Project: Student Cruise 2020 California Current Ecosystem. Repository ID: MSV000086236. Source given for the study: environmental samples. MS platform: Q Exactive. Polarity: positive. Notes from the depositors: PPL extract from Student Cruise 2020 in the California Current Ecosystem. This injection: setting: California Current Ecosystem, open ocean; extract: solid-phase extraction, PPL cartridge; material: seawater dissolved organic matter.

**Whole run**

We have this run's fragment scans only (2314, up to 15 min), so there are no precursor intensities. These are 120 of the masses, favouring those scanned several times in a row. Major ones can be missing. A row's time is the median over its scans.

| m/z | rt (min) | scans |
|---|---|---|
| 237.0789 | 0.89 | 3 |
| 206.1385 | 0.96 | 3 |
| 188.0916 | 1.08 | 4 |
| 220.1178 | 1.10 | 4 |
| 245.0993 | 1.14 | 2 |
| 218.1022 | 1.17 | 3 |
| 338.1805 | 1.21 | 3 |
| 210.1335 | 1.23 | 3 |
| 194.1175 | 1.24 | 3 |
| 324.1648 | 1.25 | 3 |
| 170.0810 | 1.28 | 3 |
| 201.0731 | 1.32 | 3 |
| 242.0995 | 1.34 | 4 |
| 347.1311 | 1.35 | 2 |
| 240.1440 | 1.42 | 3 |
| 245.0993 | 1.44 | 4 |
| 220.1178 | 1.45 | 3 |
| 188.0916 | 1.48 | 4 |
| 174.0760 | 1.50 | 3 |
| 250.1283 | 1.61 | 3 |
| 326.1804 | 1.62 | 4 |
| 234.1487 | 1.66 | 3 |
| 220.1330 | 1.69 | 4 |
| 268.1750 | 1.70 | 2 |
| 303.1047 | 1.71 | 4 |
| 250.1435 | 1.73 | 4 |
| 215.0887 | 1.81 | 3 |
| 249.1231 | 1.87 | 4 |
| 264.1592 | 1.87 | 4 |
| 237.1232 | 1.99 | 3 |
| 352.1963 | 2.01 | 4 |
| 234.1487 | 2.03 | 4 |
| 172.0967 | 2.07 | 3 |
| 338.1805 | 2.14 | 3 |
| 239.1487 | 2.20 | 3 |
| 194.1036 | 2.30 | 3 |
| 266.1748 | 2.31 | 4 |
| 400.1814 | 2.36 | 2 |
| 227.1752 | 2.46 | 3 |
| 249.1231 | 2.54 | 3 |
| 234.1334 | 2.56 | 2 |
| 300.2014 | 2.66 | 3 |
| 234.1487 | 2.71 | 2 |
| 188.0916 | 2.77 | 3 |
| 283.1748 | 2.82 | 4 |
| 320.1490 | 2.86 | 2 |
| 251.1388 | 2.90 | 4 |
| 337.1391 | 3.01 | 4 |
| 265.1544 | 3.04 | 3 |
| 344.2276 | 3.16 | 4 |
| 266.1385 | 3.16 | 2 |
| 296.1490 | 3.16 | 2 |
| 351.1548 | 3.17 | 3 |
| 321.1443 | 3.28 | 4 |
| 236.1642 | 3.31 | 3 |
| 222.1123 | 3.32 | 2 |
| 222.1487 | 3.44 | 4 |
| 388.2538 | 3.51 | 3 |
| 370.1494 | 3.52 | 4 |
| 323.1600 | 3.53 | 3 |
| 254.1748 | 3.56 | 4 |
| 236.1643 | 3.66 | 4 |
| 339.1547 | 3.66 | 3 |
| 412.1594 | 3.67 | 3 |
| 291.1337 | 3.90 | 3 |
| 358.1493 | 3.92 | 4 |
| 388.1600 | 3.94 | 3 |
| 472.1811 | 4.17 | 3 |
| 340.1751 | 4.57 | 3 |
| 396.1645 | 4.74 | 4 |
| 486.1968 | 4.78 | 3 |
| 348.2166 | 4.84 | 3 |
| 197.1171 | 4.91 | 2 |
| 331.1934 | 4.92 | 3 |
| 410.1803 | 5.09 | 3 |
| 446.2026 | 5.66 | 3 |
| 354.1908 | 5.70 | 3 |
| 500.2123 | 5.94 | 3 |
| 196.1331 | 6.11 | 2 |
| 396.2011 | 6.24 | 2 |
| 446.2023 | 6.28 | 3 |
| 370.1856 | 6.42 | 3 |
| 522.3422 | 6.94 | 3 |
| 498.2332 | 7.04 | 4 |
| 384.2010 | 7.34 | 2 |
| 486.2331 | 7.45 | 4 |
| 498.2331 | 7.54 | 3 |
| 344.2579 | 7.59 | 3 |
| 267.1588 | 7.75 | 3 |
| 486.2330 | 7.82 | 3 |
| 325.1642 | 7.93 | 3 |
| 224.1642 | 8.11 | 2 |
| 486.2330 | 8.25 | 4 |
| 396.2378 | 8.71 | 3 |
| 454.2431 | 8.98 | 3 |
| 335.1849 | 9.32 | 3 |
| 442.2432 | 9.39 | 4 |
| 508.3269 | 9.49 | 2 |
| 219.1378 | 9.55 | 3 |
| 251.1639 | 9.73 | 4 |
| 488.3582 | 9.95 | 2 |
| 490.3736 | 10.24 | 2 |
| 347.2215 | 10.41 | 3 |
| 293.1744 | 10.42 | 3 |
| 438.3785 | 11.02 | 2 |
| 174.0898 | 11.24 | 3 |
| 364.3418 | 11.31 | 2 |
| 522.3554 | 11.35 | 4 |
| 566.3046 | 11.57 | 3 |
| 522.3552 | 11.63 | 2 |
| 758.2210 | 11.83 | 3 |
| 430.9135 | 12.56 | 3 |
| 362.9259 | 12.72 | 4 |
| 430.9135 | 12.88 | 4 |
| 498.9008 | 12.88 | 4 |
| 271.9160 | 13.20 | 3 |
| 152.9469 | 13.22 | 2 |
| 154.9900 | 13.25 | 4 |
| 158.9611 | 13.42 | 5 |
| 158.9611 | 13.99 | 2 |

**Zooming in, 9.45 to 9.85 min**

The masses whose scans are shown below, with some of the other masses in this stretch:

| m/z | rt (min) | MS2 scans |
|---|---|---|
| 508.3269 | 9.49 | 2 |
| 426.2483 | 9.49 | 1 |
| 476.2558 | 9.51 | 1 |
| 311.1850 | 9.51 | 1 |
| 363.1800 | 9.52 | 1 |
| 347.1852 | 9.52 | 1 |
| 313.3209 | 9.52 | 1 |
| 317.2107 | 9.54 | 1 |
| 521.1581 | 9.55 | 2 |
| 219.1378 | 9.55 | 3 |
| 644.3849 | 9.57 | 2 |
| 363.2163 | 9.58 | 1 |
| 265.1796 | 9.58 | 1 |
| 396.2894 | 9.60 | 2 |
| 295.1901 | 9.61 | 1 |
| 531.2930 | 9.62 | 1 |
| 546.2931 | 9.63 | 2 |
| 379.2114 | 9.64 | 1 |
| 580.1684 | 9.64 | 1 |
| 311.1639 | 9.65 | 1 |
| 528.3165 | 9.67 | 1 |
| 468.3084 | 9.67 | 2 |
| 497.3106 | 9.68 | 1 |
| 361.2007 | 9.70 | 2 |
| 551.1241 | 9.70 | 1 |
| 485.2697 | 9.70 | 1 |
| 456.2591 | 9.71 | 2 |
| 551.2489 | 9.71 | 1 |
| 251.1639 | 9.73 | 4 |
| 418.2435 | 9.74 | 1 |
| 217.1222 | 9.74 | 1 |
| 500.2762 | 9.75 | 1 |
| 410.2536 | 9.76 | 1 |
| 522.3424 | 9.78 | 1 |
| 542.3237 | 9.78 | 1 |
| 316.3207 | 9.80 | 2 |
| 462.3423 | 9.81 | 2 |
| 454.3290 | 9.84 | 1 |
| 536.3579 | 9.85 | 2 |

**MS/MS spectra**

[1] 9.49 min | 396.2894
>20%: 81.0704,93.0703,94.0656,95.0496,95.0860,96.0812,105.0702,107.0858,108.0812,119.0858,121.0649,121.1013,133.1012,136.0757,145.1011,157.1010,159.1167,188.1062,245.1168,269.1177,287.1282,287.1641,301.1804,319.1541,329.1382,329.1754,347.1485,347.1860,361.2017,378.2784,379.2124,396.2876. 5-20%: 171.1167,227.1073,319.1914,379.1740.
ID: Fragments with one fitting formula: 159.1167 C12H15+, 145.1011 C11H13+, 136.0757 C8H10NO+, 133.1012 C10H13+, 121.1013 C9H13+, 121.0649 C8H9O+, 119.0858 C9H11+, 108.0812 C7H10N+, 107.0858 C8H11+, 105.0702 C8H9+, 96.0812 C6H10N+, 95.0860 C7H11+, 95.0496 C6H7O+, 94.0656 C6H8N+, 93.0703 C7H9+, 81.0704 C6H9+. Commonly read as 136.0757 (tyrosine immonium), though other structures fit.

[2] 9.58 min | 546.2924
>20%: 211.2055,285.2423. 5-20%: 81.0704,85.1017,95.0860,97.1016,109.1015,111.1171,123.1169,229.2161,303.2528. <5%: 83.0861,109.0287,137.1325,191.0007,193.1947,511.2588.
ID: Tentatively the lipid SQMG 14:0 (C23H44O11S, [M+NH4]+). (p = 0.67).
Peak assignments:
303.2528: C17H35O4+
285.2423: C17H33O3+
229.2161: C14H29O2+
211.2055: C14H27O+
137.1325: C10H17+
123.1169: C9H15+
111.1171: C8H15+
109.1015: C8H13+
97.1016: C7H13+
95.0860: C7H11+
85.1017: C6H13+
81.0704: C6H9+

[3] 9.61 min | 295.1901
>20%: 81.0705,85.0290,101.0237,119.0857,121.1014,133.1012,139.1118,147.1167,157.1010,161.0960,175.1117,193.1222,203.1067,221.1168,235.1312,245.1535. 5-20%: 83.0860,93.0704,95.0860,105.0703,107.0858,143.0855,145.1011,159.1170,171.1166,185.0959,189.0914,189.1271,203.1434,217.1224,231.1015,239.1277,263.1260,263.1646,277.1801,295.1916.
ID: Ion formula C17H27O4+; adduct and structure open. This scan alone may not settle the call. (p = 0.98).
Peak assignments:
295.1916: C17H27O4+ precursor
277.1801: C17H25O3+ (loss of H2O)
263.1646: C16H23O3+ (loss of CH4O)
245.1535: C16H21O2+
239.1277: C13H19O4+ (loss of C4H8)
221.1168: C13H17O3+ (loss of C4H10O)
217.1224: C14H17O2+
203.1434: C14H19O+ (loss of C3H8O3)
193.1222: C12H17O2+ (loss of C5H10O2)
189.1271: C13H17O+ (loss of C4H10O3)
175.1117: C12H15O+ (loss of C5H12O3)
161.0960: C11H13O+ (loss of C6H14O3)
159.1170: C12H15+ (loss of C5H12O4)
157.1010: C12H13+
147.1167: C11H15+ (loss of C6H12O4)
145.1011: C11H13+ (loss of C6H14O4)
143.0855: C11H11+
139.1118: C9H15O+ (loss of C8H12O3)
133.1012: C10H13+ (loss of C7H14O4)
121.1014: C9H13+ (loss of C8H14O4)
119.0857: C9H11+ (loss of C8H16O4)
107.0858: C8H11+ (loss of C9H16O4)
105.0703: C8H9+ (loss of C9H18O4)
101.0237: C4H5O3+ (loss of C13H22O)
95.0860: C7H11+
93.0704: C7H9+
85.0290: C4H5O2+
83.0860: C6H11+
81.0705: C6H9+

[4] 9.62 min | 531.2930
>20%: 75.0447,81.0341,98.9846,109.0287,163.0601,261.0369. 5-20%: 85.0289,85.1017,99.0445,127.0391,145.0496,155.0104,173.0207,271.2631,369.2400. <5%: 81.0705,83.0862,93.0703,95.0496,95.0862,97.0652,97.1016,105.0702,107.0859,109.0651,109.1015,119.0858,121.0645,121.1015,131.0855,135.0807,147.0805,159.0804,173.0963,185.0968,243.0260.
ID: Tentatively the lipid LPI O-14:0 (C23H47O11P, [M+H]+). (p = 0.66).
Peak assignments:
369.2400: C17H38O6P+ (loss of C6H10O5)
271.2631: C17H35O2+
261.0369: C6H14O9P+
173.0207: C3H10O6P+
163.0601: C6H11O5+
155.0104: C3H8O5P+
145.0496: C6H9O4+
127.0391: C6H7O3+
109.0287: C6H5O2+
99.0445: C5H7O2+
98.9846: H4O4P+
95.0862: C7H11+
95.0496: C6H7O+
93.0703: C7H9+
85.1017: C6H13+
85.0289: C4H5O2+
83.0862: C6H11+
81.0705: C6H9+
81.0341: C5H5O+
75.0447: C3H7O2+

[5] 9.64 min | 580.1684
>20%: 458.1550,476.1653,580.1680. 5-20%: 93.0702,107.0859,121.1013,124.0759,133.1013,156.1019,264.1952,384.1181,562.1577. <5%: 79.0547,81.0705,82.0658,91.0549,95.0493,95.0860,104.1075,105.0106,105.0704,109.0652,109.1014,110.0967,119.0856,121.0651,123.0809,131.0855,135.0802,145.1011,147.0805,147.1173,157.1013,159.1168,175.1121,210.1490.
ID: Fragments with one fitting formula: 159.1168 C12H15+, 157.1013 C12H13+, 156.1019 C8H14NO2+, 147.1173 C11H15+, 147.0805 C10H11O+, 145.1011 C11H13+, 133.1013 C10H13+, 131.0855 C10H11+, 124.0759 C7H10NO+, 123.0809 C8H11O+, 121.1013 C9H13+, 121.0651 C8H9O+, 119.0856 C9H11+, 110.0967 C7H12N+, 109.1014 C8H13+, 109.0652 C7H9O+, 107.0859 C8H11+, 105.0704 C8H9+, 104.1075 C5H14NO+, 95.0860 C7H11+, 95.0493 C6H7O+, 93.0702 C7H9+, 91.0549 C7H7+, 82.0658 C5H8N+, 81.0705 C6H9+, 79.0547 C6H7+.

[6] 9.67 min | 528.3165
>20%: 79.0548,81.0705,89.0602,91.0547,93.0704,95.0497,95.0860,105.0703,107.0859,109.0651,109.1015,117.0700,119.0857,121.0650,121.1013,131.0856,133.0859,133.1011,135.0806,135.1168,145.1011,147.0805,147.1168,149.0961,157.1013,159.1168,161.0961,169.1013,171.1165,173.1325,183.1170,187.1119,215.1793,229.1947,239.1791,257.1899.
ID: Tentative composition C27H46NO9+. (p = 0.60).
Peak assignments:
257.1899: C18H25O+
239.1791: C18H23+
229.1947: C17H25+
215.1793: C16H23+
187.1119: C13H15O+
183.1170: C14H15+
173.1325: C13H17+
171.1165: C13H15+
169.1013: C13H13+
161.0961: C11H13O+
159.1168: C12H15+
157.1013: C12H13+
149.0961: C10H13O+
147.1168: C11H15+
147.0805: C10H11O+
145.1011: C11H13+
135.1168: C10H15+
135.0806: C9H11O+
133.1011: C10H13+
133.0859: C6H13O3+
131.0856: C10H11+
121.1013: C9H13+
121.0650: C8H9O+
119.0857: C9H11+
117.0700: C9H9+
109.1015: C8H13+
109.0651: C7H9O+
107.0859: C8H11+
105.0703: C8H9+
95.0860: C7H11+
95.0497: C6H7O+
93.0704: C7H9+
91.0547: C7H7+
89.0602: C4H9O2+
81.0705: C6H9+
79.0548: C6H7+

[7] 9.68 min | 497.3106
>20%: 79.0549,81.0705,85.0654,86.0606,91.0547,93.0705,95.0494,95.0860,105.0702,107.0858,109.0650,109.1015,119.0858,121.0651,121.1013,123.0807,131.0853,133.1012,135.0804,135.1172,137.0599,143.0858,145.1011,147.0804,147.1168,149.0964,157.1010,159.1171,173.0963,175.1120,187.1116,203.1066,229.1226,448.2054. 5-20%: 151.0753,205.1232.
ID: Ion C27H45O8+, likely [M+H]+ of C27H44O8; structure open. (p = 0.80).
Peak assignments:
229.1226: C15H17O2+
205.1232: C13H17O2+
203.1066: C13H15O2+
187.1116: C13H15O+
175.1120: C12H15O+
173.0963: C12H13O+
159.1171: C12H15+
157.1010: C12H13+
151.0753: C9H11O2+
149.0964: C10H13O+
147.1168: C11H15+
147.0804: C10H11O+
145.1011: C11H13+
143.0858: C11H11+
137.0599: C8H9O2+
135.1172: C10H15+
135.0804: C9H11O+
133.1012: C10H13+
131.0853: C10H11+
123.0807: C8H11O+
121.1013: C9H13+
121.0651: C8H9O+
119.0858: C9H11+
109.1015: C8H13+
109.0650: C7H9O+
107.0858: C8H11+
105.0702: C8H9+
95.0860: C7H11+
95.0494: C6H7O+
93.0705: C7H9+
91.0547: C7H7+
85.0654: C5H9O+
81.0705: C6H9+
79.0549: C6H7+

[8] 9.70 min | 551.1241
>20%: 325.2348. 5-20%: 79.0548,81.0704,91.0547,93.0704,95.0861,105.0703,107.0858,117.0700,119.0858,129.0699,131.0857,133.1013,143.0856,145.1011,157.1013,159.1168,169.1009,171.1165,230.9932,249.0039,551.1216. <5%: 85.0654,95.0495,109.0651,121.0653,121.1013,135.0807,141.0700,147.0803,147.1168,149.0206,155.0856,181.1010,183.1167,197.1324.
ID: Fragments with one fitting formula: 159.1168 C12H15+, 157.1013 C12H13+, 145.1011 C11H13+, 143.0856 C11H11+, 133.1013 C10H13+, 131.0857 C10H11+, 129.0699 C10H9+, 119.0858 C9H11+, 117.0700 C9H9+, 107.0858 C8H11+, 105.0703 C8H9+, 95.0861 C7H11+, 93.0704 C7H9+, 91.0547 C7H7+, 81.0704 C6H9+, 79.0548 C6H7+. Commonly read as 91.0547 (benzyl or tropylium), though other structures fit.

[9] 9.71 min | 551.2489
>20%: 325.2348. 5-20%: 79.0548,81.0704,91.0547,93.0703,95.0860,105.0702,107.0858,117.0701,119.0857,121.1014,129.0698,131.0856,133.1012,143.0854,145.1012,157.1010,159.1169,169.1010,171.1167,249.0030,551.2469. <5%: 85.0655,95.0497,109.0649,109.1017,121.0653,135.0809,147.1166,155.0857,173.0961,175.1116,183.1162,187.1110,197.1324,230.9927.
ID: Appears at about the same time as scan 2, and the two masses fit one molecule, C23H44O11S, as [M+NH4]+ there and [M+Na]+ here. Tentatively the lipid SQMG 14:0 (C23H44O11S, [M+Na]+). (p = 0.67).
Peak assignments:
551.2469: C23H44NaO11S+ precursor
325.2348: C17H34NaO4+
171.1167: C13H15+
169.1010: C13H13+
159.1169: C12H15+
157.1010: C12H13+
155.0857: C12H11+
147.1166: C11H15+
145.1012: C11H13+
143.0854: C11H11+
135.0809: C9H11O+
133.1012: C10H13+
131.0856: C10H11+
129.0698: C10H9+
121.1014: C9H13+
121.0653: C8H9O+
119.0857: C9H11+
117.0701: C9H9+
109.1017: C8H13+
107.0858: C8H11+
105.0702: C8H9+
95.0860: C7H11+
95.0497: C6H7O+
93.0703: C7H9+
91.0547: C7H7+
85.0655: C5H9O+
81.0704: C6H9+
79.0548: C6H7+

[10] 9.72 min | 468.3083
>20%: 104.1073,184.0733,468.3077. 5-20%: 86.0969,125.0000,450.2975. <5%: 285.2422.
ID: lysophosphatidylcholine; LPC 14:0; C22H46NO7P; [M+H]+. The spectrum gives chain length, not branching or attachment site.
Peak assignments:
468.3077: C22H47NO7P+ precursor
184.0733: C5H15NO4P+
125.0000: C2H6O4P+
104.1073: C5H14NO+
86.0969: C5H12N+

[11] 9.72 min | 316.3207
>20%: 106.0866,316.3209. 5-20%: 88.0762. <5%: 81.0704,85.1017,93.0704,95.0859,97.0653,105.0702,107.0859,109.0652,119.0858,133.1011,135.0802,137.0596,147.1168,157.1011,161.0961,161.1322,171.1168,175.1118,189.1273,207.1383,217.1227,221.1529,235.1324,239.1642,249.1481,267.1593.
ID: Ion formula C19H42NO2+; adduct and structure open. (p = 1.00).
Peak assignments:
316.3209: C19H42NO2+ precursor
85.1017: C6H13+

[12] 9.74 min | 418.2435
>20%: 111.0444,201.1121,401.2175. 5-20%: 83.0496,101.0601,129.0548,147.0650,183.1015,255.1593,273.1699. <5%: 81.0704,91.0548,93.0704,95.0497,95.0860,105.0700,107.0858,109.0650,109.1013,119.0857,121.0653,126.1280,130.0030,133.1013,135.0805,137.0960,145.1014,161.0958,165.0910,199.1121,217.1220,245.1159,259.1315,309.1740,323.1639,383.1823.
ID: Ion formula C20H36NO8+; adduct and structure open. (p = 1.00).
Peak assignments:
401.2175: C20H33O8+ (loss of NH3)
273.1699: C14H25O5+ (loss of C6H11NO3)
255.1593: C14H23O4+ (loss of C6H13NO4)
201.1121: C10H17O4+
183.1015: C10H15O3+
165.0910: C10H13O2+
147.0650: C6H11O4+
129.0548: C6H9O3+
119.0857: C9H11+
111.0444: C6H7O2+
107.0858: C8H11+
101.0601: C5H9O2+
93.0704: C7H9+
83.0496: C5H7O+
81.0704: C6H9+

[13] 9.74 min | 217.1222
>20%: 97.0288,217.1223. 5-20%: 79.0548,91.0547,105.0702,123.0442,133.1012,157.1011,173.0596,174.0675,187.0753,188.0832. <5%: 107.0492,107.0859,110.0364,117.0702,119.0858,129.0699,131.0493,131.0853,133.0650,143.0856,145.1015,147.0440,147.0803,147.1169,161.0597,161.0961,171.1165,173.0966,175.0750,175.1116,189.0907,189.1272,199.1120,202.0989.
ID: Ion formula C14H17O2+; adduct and structure open. (p = 1.00).
Peak assignments:
217.1223: C14H17O2+ precursor
199.1120: C14H15O+ (loss of H2O)
189.1272: C13H17O+ (loss of CO)
189.0907: C12H13O2+ (loss of C2H4)
188.0832: C12H12O2+•
187.0753: C12H11O2+ (loss of C2H6)
175.1116: C12H15O+ (loss of C2H2O)
175.0750: C11H11O2+ (loss of C3H6)
174.0675: C11H10O2+•
173.0966: C12H13O+ (loss of C2H4O)
173.0596: C11H9O2+ (loss of C3H8)
171.1165: C13H15+ (loss of CH2O2)
161.0961: C11H13O+ (loss of C3H4O)
161.0597: C10H9O2+ (loss of C4H8)
157.1011: C12H13+ (loss of C2H4O2)
147.1169: C11H15+ (loss of C3H2O2)
147.0803: C10H11O+ (loss of C4H6O)
147.0440: C9H7O2+ (loss of C5H10)
145.1015: C11H13+ (loss of C3H4O2)
143.0856: C11H11+ (loss of C3H6O2)
133.1012: C10H13+ (loss of C4H4O2)
133.0650: C9H9O+ (loss of C5H8O)
131.0853: C10H11+ (loss of C4H6O2)
131.0493: C9H7O+ (loss of C5H10O)
129.0699: C10H9+ (loss of C4H8O2)
123.0442: C7H7O2+ (loss of C7H10)
119.0858: C9H11+ (loss of C5H6O2)
117.0702: C9H9+ (loss of C5H8O2)
107.0859: C8H11+ (loss of C6H6O2)
107.0492: C7H7O+ (loss of C7H10O)
105.0702: C8H9+ (loss of C6H8O2)
97.0288: C5H5O2+ (loss of C9H12)
91.0547: C7H7+ (loss of C7H10O2)
79.0548: C6H7+ (loss of C8H10O2)

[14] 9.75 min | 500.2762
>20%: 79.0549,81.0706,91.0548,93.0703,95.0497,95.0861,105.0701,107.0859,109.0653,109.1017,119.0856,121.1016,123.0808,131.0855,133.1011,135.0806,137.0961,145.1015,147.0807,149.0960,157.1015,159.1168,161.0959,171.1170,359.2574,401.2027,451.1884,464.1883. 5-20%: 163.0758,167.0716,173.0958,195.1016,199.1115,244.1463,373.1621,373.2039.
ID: LPE 20:5, C25H42NO7P, [M+H]+; lysophosphatidylethanolamine by its class-specific fragments.
Peak assignments:
199.1115: C14H15O+
195.1016: C11H15O3+
173.0958: C12H13O+
171.1170: C13H15+
167.0716: C9H11O3+
163.0758: C10H11O2+
161.0959: C11H13O+
159.1168: C12H15+
157.1015: C12H13+
149.0960: C10H13O+
147.0807: C10H11O+
145.1015: C11H13+
137.0961: C9H13O+
135.0806: C9H11O+
133.1011: C10H13+
131.0855: C10H11+
123.0808: C8H11O+
121.1016: C9H13+
119.0856: C9H11+
109.1017: C8H13+
109.0653: C7H9O+
107.0859: C8H11+
105.0701: C8H9+
95.0861: C7H11+
95.0497: C6H7O+
93.0703: C7H9+
91.0548: C7H7+
81.0706: C6H9+
79.0549: C6H7+

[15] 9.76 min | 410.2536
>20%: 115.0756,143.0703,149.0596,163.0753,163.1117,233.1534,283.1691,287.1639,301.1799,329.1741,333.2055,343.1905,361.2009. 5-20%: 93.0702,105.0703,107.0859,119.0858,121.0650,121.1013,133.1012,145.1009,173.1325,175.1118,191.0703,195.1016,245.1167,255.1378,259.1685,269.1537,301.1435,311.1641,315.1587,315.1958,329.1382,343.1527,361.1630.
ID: Ion C22H36NO6+, likely [M+NH4]+ of C22H32O6; structure open. (p = 1.00).
Peak assignments:
361.2009: C21H29O5+
343.1905: C21H27O4+
315.1958: C20H27O3+
311.1641: C20H23O3+
301.1799: C19H25O3+
283.1691: C19H23O2+
233.1534: C15H21O2+ (loss of C7H15NO4)
195.1016: C11H15O3+
191.0703: C11H11O3+
175.1118: C12H15O+
173.1325: C13H17+
163.1117: C11H15O+
163.0753: C10H11O2+
149.0596: C9H9O2+
145.1009: C11H13+
143.0703: C7H11O3+
133.1012: C10H13+
121.1013: C9H13+
121.0650: C8H9O+
119.0858: C9H11+
115.0756: C6H11O2+
107.0859: C8H11+
105.0703: C8H9+
93.0702: C7H9+

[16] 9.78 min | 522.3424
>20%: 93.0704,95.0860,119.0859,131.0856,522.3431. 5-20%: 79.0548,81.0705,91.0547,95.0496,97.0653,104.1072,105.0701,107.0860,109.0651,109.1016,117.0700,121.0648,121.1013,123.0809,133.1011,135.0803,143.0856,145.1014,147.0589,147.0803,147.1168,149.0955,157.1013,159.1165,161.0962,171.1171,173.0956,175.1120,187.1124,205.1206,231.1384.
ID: Ion formula C29H48NO7+; adduct and structure open. (p = 0.97).
Peak assignments:
522.3431: C29H48NO7+ precursor
231.1384: C15H19O2+
187.1124: C13H15O+
175.1120: C12H15O+
173.0956: C12H13O+
171.1171: C13H15+
161.0962: C11H13O+
159.1165: C12H15+
157.1013: C12H13+
149.0955: C10H13O+
147.1168: C11H15+
147.0803: C10H11O+
145.1014: C11H13+
143.0856: C11H11+
135.0803: C9H11O+
133.1011: C10H13+
131.0856: C10H11+
123.0809: C8H11O+
121.1013: C9H13+
121.0648: C8H9O+
119.0859: C9H11+
117.0700: C9H9+
109.1016: C8H13+
109.0651: C7H9O+
107.0860: C8H11+
105.0701: C8H9+
104.1072: C5H14NO+
97.0653: C6H9O+
95.0860: C7H11+
95.0496: C6H7O+
93.0704: C7H9+
91.0547: C7H7+
81.0705: C6H9+
79.0548: C6H7+

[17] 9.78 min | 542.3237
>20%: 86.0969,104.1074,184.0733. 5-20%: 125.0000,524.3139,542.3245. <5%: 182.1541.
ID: LPC 20:5, C28H48NO7P, [M+H]+; lysophosphatidylcholine by its class-specific fragments.
Peak assignments:
542.3245: C28H49NO7P+ precursor
524.3139: C28H47NO6P+ (loss of H2O)
184.0733: C5H15NO4P+
182.1541: C11H20NO+
125.0000: C2H6O4P+
104.1074: C5H14NO+
86.0969: C5H12N+

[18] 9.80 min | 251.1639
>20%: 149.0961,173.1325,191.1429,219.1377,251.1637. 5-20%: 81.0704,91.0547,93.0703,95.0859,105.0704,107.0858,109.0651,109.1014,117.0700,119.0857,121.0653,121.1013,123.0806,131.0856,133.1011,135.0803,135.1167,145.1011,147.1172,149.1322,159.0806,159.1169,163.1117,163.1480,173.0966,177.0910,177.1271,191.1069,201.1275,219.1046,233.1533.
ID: Ion C15H23O3+, likely [M+H]+ of C15H22O3; structure open. (p = 0.97).
Peak assignments:
251.1637: C15H23O3+ precursor
233.1533: C15H21O2+ (loss of H2O)
219.1377: C14H19O2+ (loss of CH4O)
201.1275: C14H17O+
191.1429: C13H19O+ (loss of C2H4O2)
191.1069: C12H15O2+ (loss of C3H8O)
177.1271: C12H17O+ (loss of C3H6O2)
177.0910: C11H13O2+ (loss of C4H10O)
173.1325: C13H17+ (loss of C2H6O3)
173.0966: C12H13O+
163.1480: C12H19+ (loss of C3H4O3)
163.1117: C11H15O+ (loss of C4H8O2)
159.1169: C12H15+ (loss of C3H8O3)
149.1322: C11H17+ (loss of C4H6O3)
149.0961: C10H13O+ (loss of C5H10O2)
147.1172: C11H15+ (loss of C4H8O3)
145.1011: C11H13+ (loss of C4H10O3)
135.1167: C10H15+ (loss of C5H8O3)
135.0803: C9H11O+ (loss of C6H12O2)
133.1011: C10H13+ (loss of C5H10O3)
131.0856: C10H11+ (loss of C5H12O3)
123.0806: C8H11O+ (loss of C7H12O2)
121.1013: C9H13+ (loss of C6H10O3)
121.0653: C8H9O+ (loss of C7H14O2)
119.0857: C9H11+ (loss of C6H12O3)
117.0700: C9H9+ (loss of C6H14O3)
109.1014: C8H13+ (loss of C7H10O3)
109.0651: C7H9O+ (loss of C8H14O2)
107.0858: C8H11+ (loss of C7H12O3)
105.0704: C8H9+ (loss of C7H14O3)
95.0859: C7H11+ (loss of C8H12O3)
93.0703: C7H9+ (loss of C8H14O3)
91.0547: C7H7+ (loss of C8H16O3)
81.0704: C6H9+ (loss of C9H14O3)

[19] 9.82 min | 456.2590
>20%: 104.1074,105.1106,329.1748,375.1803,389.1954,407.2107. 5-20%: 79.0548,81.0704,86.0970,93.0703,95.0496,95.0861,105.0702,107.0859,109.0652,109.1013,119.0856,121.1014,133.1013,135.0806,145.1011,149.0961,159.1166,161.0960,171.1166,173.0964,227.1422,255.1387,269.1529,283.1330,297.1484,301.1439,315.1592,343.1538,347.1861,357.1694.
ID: Ion formula C23H38NO8+; adduct and structure open. (p = 0.99).
Peak assignments:
375.1803: C21H27O6+
357.1694: C21H25O5+
347.1861: C20H27O5+
343.1538: C20H23O5+
329.1748: C20H25O4+
173.0964: C12H13O+
171.1166: C13H15+
161.0960: C11H13O+
159.1166: C12H15+
149.0961: C10H13O+
145.1011: C11H13+
135.0806: C9H11O+
133.1013: C10H13+
121.1014: C9H13+
119.0856: C9H11+
109.1013: C8H13+
109.0652: C7H9O+
107.0859: C8H11+
105.0702: C8H9+
95.0861: C7H11+
95.0496: C6H7O+
93.0703: C7H9+
81.0704: C6H9+
79.0548: C6H7+

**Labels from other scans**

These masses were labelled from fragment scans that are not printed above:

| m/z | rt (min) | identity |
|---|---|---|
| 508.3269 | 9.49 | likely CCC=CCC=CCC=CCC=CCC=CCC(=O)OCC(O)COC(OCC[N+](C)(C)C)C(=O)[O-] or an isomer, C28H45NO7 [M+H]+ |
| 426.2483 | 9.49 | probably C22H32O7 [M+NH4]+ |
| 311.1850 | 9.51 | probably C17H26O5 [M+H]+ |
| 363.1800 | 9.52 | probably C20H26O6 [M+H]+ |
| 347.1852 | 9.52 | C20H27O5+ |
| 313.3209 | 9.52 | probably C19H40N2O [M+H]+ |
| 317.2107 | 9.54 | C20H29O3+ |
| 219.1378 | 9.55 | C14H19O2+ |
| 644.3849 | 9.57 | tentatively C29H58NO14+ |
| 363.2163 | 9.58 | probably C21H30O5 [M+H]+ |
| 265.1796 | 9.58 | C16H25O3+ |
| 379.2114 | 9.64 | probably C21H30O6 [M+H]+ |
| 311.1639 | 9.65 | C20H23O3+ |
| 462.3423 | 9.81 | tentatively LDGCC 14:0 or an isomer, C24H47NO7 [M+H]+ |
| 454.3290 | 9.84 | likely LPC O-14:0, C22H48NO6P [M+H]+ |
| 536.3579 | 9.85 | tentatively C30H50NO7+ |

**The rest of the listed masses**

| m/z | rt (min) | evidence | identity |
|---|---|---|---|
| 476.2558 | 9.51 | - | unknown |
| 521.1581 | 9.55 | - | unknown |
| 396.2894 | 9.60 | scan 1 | unknown |
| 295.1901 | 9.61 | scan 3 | probably C17H27O4+ |
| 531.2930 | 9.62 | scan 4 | tentatively LPI O-14:0, C23H47O11P [M+H]+ |
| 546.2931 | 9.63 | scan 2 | tentatively SQMG 14:0, C23H44O11S [M+NH4]+ |
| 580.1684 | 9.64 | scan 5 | unknown |
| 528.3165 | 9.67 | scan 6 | tentatively C27H46NO9+ |
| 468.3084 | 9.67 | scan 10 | LPC 14:0, C22H46NO7P [M+H]+ |
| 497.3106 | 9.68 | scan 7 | probably C27H44O8 [M+H]+ |
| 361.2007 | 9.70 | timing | probably [M+H-H2O]+ of the molecule that gives 379.2114 (C21H30O6) |
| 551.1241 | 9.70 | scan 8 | unknown |
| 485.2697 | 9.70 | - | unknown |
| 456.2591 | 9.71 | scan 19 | C23H38NO8+ |
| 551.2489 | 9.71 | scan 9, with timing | probably [M+Na]+ of the molecule that gives 546.2931 (tentatively SQMG 14:0) |
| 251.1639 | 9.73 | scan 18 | probably C15H22O3 [M+H]+ |
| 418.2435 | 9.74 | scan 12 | C20H36NO8+ |
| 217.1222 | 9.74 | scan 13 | C14H17O2+ |
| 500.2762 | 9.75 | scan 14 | LPE 20:5, C25H42NO7P [M+H]+ |
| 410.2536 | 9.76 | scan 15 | probably C22H32O6 [M+NH4]+ |
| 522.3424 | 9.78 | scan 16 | C29H48NO7+ |
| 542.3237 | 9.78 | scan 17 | LPC 20:5, C28H48NO7P [M+H]+ |
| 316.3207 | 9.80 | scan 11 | C19H42NO2+ |

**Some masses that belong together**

- At 9.63 min, 2 masses probably come from one molecule, tentatively SQMG 14:0 (C23H44O11S): 546.2931 [M+NH4]+ and 551.2489 [M+Na]+.
- At 9.64 min, 2 masses probably come from one molecule, C21H30O6: 379.2114 [M+H]+ and 361.2007 [M+H-H2O]+.